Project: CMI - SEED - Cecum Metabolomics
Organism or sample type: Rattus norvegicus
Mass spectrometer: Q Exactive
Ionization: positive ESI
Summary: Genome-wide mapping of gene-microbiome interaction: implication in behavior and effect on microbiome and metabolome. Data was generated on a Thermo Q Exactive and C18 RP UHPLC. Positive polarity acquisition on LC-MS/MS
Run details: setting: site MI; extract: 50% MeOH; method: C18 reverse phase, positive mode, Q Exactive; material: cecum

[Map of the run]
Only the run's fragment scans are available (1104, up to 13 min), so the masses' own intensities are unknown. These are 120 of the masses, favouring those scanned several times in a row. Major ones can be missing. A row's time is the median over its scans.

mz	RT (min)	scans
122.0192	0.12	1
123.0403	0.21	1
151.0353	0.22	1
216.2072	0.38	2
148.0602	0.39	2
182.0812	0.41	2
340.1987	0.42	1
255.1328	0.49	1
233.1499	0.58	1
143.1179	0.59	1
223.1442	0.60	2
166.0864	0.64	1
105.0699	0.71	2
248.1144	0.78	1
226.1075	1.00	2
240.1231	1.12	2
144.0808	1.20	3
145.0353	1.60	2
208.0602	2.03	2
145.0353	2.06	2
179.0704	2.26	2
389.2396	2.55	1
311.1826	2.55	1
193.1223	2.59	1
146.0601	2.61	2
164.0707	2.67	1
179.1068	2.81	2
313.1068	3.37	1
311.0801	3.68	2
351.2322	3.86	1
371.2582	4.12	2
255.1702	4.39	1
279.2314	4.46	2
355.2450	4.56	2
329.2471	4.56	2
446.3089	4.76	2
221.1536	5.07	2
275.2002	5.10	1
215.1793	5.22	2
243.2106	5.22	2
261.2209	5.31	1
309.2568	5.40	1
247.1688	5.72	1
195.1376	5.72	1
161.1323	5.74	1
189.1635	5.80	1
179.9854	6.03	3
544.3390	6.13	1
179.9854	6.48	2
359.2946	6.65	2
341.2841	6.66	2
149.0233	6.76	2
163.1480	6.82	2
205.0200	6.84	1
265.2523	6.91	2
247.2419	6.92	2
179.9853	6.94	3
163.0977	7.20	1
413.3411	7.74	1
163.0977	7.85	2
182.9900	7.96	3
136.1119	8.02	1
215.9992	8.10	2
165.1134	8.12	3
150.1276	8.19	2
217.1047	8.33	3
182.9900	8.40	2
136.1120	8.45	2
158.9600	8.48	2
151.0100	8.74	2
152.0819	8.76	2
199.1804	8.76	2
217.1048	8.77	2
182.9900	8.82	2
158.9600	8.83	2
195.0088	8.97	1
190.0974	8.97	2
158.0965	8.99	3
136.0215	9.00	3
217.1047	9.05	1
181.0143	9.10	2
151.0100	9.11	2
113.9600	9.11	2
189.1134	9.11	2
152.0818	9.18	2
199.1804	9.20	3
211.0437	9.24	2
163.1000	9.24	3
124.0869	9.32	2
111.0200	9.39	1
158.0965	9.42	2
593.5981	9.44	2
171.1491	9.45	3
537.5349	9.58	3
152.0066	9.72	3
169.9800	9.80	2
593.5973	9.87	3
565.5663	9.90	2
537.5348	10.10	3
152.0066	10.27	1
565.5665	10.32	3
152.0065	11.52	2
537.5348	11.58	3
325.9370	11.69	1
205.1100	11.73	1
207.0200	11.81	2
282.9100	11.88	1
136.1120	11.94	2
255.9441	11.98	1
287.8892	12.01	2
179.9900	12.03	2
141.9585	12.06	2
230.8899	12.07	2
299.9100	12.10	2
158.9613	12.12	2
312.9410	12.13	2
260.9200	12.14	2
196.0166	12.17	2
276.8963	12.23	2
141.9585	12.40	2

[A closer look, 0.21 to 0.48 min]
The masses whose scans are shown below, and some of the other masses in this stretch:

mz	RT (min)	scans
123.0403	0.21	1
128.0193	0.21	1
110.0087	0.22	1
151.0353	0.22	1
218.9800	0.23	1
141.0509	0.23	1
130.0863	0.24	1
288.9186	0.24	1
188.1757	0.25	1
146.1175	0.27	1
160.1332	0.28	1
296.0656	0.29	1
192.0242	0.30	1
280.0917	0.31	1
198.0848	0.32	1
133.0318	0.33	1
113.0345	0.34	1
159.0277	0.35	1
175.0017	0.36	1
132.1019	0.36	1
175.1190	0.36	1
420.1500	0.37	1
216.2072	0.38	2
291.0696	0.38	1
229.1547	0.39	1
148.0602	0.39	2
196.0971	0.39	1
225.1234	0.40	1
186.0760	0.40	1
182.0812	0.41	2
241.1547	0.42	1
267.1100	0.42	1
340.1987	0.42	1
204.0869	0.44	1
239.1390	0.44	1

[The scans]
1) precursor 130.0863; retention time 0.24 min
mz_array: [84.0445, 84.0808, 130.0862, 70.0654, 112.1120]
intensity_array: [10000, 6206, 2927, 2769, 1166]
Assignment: Ion formula C6H12NO2+; adduct and structure open. (p = 1.00).
Peak assignments:
70.0654 = C4H8N+ (C2H4O2 lost)
84.0445 = C4H6NO+ (C2H6O lost)
84.0808 = C5H10N+ (CH2O2 lost)
130.0862 = C6H12NO2+ precursor

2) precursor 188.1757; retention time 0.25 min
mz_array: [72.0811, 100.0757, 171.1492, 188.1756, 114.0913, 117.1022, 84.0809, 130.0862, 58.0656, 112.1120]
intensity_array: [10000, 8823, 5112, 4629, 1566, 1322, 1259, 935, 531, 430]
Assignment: Putatively N1-Acetylspermidine (C9H21N3O, [M+H]+): CC(=O)NCCCNCCCCN.
Peak assignments:
58.0656 = C3H8N+
72.0811 = C4H10N+
84.0809 = C5H10N+
100.0757 = C5H10NO+ (C4H12N2 lost)
112.1120 = C7H14N+ (C2H8N2O lost)
114.0913 = C6H12NO+ (C3H10N2 lost)
117.1022 = C5H13N2O+ (C4H9N lost)
171.1492 = C9H19N2O+ (NH3 lost)
188.1756 = C9H22N3O+ precursor

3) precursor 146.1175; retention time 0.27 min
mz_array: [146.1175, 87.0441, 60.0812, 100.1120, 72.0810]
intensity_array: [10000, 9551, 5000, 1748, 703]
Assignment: Ion formula C7H16NO2+; adduct and structure open. (p = 1.00).
Peak assignments:
60.0812 = C3H10N+ (C4H6O2 lost)
72.0810 = C4H10N+ (C3H6O2 lost)
87.0441 = C4H7O2+ (C3H9N lost)
100.1120 = C6H14N+ (CH2O2 lost)
146.1175 = C7H16NO2+ precursor

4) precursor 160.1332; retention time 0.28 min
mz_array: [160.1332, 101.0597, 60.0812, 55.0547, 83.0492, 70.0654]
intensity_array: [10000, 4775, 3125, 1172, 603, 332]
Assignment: Ion formula C8H18NO2+; adduct and structure open. (p = 1.00).
Peak assignments:
55.0547 = C4H7+
60.0812 = C3H10N+
70.0654 = C4H8N+ (C4H10O2 lost)
83.0492 = C5H7O+
101.0597 = C5H9O2+ (C3H9N lost)
160.1332 = C8H18NO2+ precursor

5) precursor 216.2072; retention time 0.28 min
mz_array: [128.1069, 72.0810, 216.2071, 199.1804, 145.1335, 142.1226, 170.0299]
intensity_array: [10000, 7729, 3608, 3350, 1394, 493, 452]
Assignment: Ion C11H26N3O+, likely [M+H]+ of C11H25N3O; structure open. (p = 1.00). Class: Carboximidic acids and derivatives.
Chance of each structure for C11H25N3O [M+H]+:
11% CCCC(=O)NCCCNCCCCN (in silico)
4% N-[3-(4-aminobutylamino)propyl]-2-methylpropanamide, CC(C)C(=O)NCCCNCCCCN (in silico)
85% other
Peak assignments:
72.0810 = C4H10N+
128.1069 = C7H14NO+ (C4H12N2 lost)
142.1226 = C8H16NO+ (C3H10N2 lost)
145.1335 = C7H17N2O+ (C4H9N lost)
199.1804 = C11H23N2O+ (NH3 lost)
216.2071 = C11H26N3O+ precursor

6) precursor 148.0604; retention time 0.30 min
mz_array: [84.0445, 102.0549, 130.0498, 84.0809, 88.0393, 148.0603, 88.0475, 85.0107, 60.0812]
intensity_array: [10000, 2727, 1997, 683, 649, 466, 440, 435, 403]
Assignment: [M+H]+ of glutamic acid (C5H9NO4); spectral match. NC(CCC(=O)O)C(=O)O.
Peak assignments:
84.0445 = C4H6NO+ (CH2O2 + H2O lost)
102.0549 = C4H8NO2+ (CH2O2 lost)
130.0498 = C5H8NO3+ (H2O lost)
148.0603 = C5H10NO4+ precursor

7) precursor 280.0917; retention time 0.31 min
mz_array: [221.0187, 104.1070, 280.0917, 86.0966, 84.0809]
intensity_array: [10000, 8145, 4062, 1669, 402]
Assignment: Glycero-3-phosphocholine, C[N+](C)(C)CCOP(=O)([O-])OCC(O)CO; C8H20NO6P, [M+Na]+. No standard was run. (p = 0.98). Class: Glycerophospholipids.
Chance of each structure for C8H20NO6P [M+Na]+:
98% Glycero-3-phosphocholine, C[N+](C)(C)CCOP(=O)([O-])OCC(O)CO
2% other
Peak assignments:
84.0809 = C5H10N+
86.0966 = C5H12N+
104.1070 = C5H14NO+ choline
221.0187 = C5H11NaO6P+ (C3H9N lost)
280.0917 = C8H20NNaO6P+ precursor

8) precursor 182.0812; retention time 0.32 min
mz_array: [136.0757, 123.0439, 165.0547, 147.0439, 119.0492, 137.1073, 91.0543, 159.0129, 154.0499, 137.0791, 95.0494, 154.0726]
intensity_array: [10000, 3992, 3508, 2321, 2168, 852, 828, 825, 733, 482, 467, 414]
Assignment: Tyrosine, C9H11NO3, [M+H]+, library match (level 2). SMILES NC(Cc1ccc(O)cc1)C(=O)O.
Peak assignments:
91.0543 = C7H7+ (C2H5NO3 lost)
95.0494 = C6H7O+ (C3H5NO2 lost)
119.0492 = C8H7O+ (CH5NO2 lost)
123.0439 = C7H7O2+ (C2H5NO lost)
136.0757 = C8H10NO+ (CH2O2 lost)
147.0439 = C9H7O2+ (H2O + NH3 lost)
165.0547 = C9H9O3+ (NH3 lost)

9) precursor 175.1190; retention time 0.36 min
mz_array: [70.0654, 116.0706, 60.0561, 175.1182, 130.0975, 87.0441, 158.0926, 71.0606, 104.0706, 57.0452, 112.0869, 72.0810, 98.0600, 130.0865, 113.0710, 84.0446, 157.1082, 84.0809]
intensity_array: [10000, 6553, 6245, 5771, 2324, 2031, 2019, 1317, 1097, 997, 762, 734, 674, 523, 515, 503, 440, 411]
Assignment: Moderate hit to Arginine, N=C(N)NCCCC(N)C(=O)O; C6H14N4O2 as [M+H]+. The formula is firmer than the structure.
Peak assignments:
70.0654 = C4H8N+
72.0810 = C4H10N+
112.0869 = C5H10N3+ (CH5NO2 lost)
113.0710 = C5H9N2O+ (CH6N2O lost)
116.0706 = C5H10NO2+ (CH5N3 lost)
130.0975 = C5H12N3O+ (CH3NO lost)
157.1082 = C6H13N4O+ (H2O lost)
158.0926 = C6H12N3O2+ (NH3 lost)
175.1182 = C6H15N4O2+ precursor

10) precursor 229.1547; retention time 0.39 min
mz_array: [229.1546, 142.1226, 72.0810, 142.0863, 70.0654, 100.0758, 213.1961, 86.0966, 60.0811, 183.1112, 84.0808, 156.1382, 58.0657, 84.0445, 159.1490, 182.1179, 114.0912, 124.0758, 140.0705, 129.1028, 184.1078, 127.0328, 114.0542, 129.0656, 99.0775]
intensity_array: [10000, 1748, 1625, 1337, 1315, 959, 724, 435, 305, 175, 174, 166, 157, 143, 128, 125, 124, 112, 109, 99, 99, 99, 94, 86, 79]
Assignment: Ion formula C11H21N2O3+; adduct and structure open. (p = 1.00).
Peak assignments:
58.0657 = C3H8N+
60.0811 = C3H10N+
70.0654 = C4H8N+
72.0810 = C4H10N+
84.0445 = C4H6NO+
84.0808 = C5H10N+
86.0966 = C5H12N+
100.0758 = C5H10NO+
114.0542 = C5H8NO2+
114.0912 = C6H12NO+
124.0758 = C7H10NO+
129.0656 = C5H9N2O2+
129.1028 = C6H13N2O+
140.0705 = C7H10NO2+ (C4H11NO lost)
142.0863 = C7H12NO2+ (C4H9NO lost)
142.1226 = C8H16NO+ (C3H5NO2 lost)
156.1382 = C9H18NO+ (C2H3NO2 lost)
159.1490 = C8H19N2O+ (C3H2O2 lost)
182.1179 = C10H16NO2+ (CH5NO lost)
229.1546 = C11H21N2O3+ precursor

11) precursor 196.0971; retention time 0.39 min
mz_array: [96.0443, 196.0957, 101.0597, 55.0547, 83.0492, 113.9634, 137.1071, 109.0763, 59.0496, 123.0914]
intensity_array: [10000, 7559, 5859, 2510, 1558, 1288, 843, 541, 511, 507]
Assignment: Ion formula C10H14NO3+; adduct and structure open. (p = 0.99).
Chance of each structure for C10H13NO3 [M+H]+:
7% 5-(4-oxo-1-pyridinyl)pentanoic acid, O=C(O)CCCCn1ccc(=O)cc1
3% O=C([O-])CCCC[n+]1cccc(O)c1 (in silico)
90% other
Peak assignments:
55.0547 = C4H7+
59.0496 = C3H7O+
83.0492 = C5H7O+
96.0443 = C5H6NO+
101.0597 = C5H9O2+ (C5H5NO lost)
196.0957 = C10H14NO3+ precursor

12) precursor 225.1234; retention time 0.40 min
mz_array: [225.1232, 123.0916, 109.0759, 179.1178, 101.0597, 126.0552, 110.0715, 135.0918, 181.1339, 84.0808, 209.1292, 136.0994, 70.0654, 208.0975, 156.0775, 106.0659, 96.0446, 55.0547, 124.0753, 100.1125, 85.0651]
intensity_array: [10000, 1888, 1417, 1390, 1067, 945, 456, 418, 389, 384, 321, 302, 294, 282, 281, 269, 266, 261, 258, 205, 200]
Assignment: Ion formula C11H17N2O3+; adduct and structure open. (p = 0.99).
Peak assignments:
55.0547 = C4H7+
70.0654 = C4H8N+
84.0808 = C5H10N+
85.0651 = C5H9O+
96.0446 = C5H6NO+
100.1125 = C6H14N+
101.0597 = C5H9O2+
106.0659 = C7H8N+
109.0759 = C6H9N2+
123.0916 = C7H11N2+
124.0753 = C7H10NO+
126.0552 = C6H8NO2+ (C5H9NO lost)
135.0918 = C8H11N2+ (C3H6O3 lost)
136.0994 = C8H12N2+•
179.1178 = C10H15N2O+ (CH2O2 lost)
181.1339 = C10H17N2O+ (CO2 lost)
208.0975 = C11H14NO3+ (NH3 lost)
225.1232 = C11H17N2O3+ precursor

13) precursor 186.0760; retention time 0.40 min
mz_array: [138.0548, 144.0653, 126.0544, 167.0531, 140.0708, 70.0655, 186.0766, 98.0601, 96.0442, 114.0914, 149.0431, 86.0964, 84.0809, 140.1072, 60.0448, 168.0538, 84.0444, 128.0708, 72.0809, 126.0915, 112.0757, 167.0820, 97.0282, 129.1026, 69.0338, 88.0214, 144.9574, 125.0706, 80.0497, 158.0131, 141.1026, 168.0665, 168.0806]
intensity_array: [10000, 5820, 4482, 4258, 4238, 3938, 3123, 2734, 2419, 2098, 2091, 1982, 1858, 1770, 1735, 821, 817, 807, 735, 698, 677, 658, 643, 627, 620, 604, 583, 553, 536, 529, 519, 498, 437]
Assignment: Ion formula C8H12NO4+; adduct and structure open. (p = 1.00).
Chance of each structure:
27% N-acetylglucosamine, CC(=O)NC1C(O)OC(CO)C(O)C1O as [M+H-2H2O]+
7% CC(=O)NC1=CC(O)C(CO)OC1O as [M+H-H2O]+
6% CC(=O)NC1C2OCC(O2)C(O)C1O as [M+H-H2O]+
5% N-Acetyl-D-Mannosamine, CC(=O)NC(C=O)C(O)C(O)C(O)CO as [M+H-2H2O]+
3% CC(=O)NC1C(O)OC2COC1C2O as [M+H-H2O]+
52% other
Peak assignments:
60.0448 = C2H6NO+
69.0338 = C4H5O+
70.0655 = C4H8N+
72.0809 = C4H10N+
80.0497 = C5H6N+
84.0444 = C4H6NO+
84.0809 = C5H10N+
86.0964 = C5H12N+ (C3O4 lost)
96.0442 = C5H6NO+ (C3H6O3 lost)
97.0282 = C5H5O2+ (C3H7NO2 lost)
98.0601 = C5H8NO+ (C3H4O3 lost)
112.0757 = C6H10NO+ (C2H2O3 lost)
114.0914 = C6H12NO+ (C2O3 lost)
126.0544 = C6H8NO2+ (C2H4O2 lost)
128.0708 = C6H10NO2+ (C2H2O2 lost)
138.0548 = C7H8NO2+ (CH4O2 lost)
140.0708 = C7H10NO2+ (CH2O2 lost)
144.0653 = C6H10NO3+ (C2H2O lost)
186.0766 = C8H12NO4+ precursor

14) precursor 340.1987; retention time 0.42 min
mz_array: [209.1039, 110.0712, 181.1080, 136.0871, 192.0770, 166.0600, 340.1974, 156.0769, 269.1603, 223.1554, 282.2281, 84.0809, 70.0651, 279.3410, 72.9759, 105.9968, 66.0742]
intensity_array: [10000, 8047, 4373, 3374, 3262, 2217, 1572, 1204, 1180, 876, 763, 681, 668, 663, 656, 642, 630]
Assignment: Ion C15H26N5O4+, likely [M+H]+ of C15H25N5O4; structure open. (p = 0.98). Class: Polypeptides.
Chance of each structure for C15H25N5O4 [M+H]+:
14% CCC(C)C(NC(=O)C(Cc1cnc[nH]1)NC(=O)C(C)N)C(=O)O
13% CC(C)CC(NC(=O)C(Cc1cnc[nH]1)NC(=O)C(C)N)C(=O)O
73% other
Peak assignments:
70.0651 = C4H8N+
84.0809 = C5H10N+
110.0712 = C5H8N3+
136.0871 = C7H10N3+
156.0769 = C6H10N3O2+
181.1080 = C8H13N4O+
192.0770 = C9H10N3O2+
209.1039 = C9H13N4O2+
223.1554 = C11H19N4O+
269.1603 = C12H21N4O3+ (C3H5NO lost)
340.1974 = C15H26N5O4+ precursor

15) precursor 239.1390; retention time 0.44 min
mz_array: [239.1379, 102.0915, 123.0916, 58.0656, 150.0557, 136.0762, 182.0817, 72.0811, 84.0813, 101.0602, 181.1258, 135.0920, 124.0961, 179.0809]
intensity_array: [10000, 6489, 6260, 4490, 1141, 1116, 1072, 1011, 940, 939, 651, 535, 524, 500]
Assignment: Ion formula C12H19N2O3+; adduct and structure open. (p = 0.98).
Peak assignments:
58.0656 = C3H8N+
72.0811 = C4H10N+
84.0813 = C5H10N+
101.0602 = C5H9O2+
102.0915 = C5H12NO+
123.0916 = C7H11N2+
135.0920 = C8H11N2+
136.0762 = C8H10NO+
150.0557 = C8H8NO2+ (C4H11NO lost)
179.0809 = C9H11N2O2+ (C3H8O lost)
182.0817 = C9H12NO3+ (C3H7N lost)
239.1379 = C12H19N2O3+ precursor

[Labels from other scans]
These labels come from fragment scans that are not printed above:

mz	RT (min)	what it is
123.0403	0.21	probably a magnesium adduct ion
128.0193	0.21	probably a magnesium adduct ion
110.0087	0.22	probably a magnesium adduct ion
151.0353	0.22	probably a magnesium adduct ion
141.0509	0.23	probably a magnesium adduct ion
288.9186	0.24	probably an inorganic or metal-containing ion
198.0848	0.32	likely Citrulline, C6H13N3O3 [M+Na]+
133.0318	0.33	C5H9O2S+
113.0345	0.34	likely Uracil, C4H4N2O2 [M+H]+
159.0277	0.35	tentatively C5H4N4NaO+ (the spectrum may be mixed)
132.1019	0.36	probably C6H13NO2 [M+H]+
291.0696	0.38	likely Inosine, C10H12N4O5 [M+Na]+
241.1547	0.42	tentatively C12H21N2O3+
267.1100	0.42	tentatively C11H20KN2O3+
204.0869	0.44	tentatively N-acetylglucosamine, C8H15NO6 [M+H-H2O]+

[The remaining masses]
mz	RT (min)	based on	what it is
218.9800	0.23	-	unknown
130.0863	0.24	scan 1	C6H12NO2+
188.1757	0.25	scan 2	putatively N1-Acetylspermidine, C9H21N3O [M+H]+
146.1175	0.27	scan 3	C7H16NO2+
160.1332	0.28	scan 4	C8H18NO2+
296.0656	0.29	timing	probably [M+K]+ of the molecule that gives 280.0917 (Glycero-3-phosphocholine)
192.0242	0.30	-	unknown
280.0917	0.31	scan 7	Glycero-3-phosphocholine, C8H20NO6P [M+Na]+
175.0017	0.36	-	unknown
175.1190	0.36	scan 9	tentatively Arginine or an isomer, C6H14N4O2 [M+H]+
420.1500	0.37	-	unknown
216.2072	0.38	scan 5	probably C11H25N3O [M+H]+
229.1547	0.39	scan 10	C11H21N2O3+
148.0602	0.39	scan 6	putatively glutamic acid, C5H9NO4 [M+H]+
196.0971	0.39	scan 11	C10H14NO3+
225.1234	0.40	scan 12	C11H17N2O3+
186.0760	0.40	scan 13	C8H12NO4+
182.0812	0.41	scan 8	putatively Tyrosine, C9H11NO3 [M+H]+
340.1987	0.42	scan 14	probably C15H25N5O4 [M+H]+
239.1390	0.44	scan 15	C12H19N2O3+

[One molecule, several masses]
- At 0.31 min, 2 masses probably come from one molecule, Glycero-3-phosphocholine (C8H20NO6P): 280.0917 [M+Na]+ and 296.0656 [M+K]+.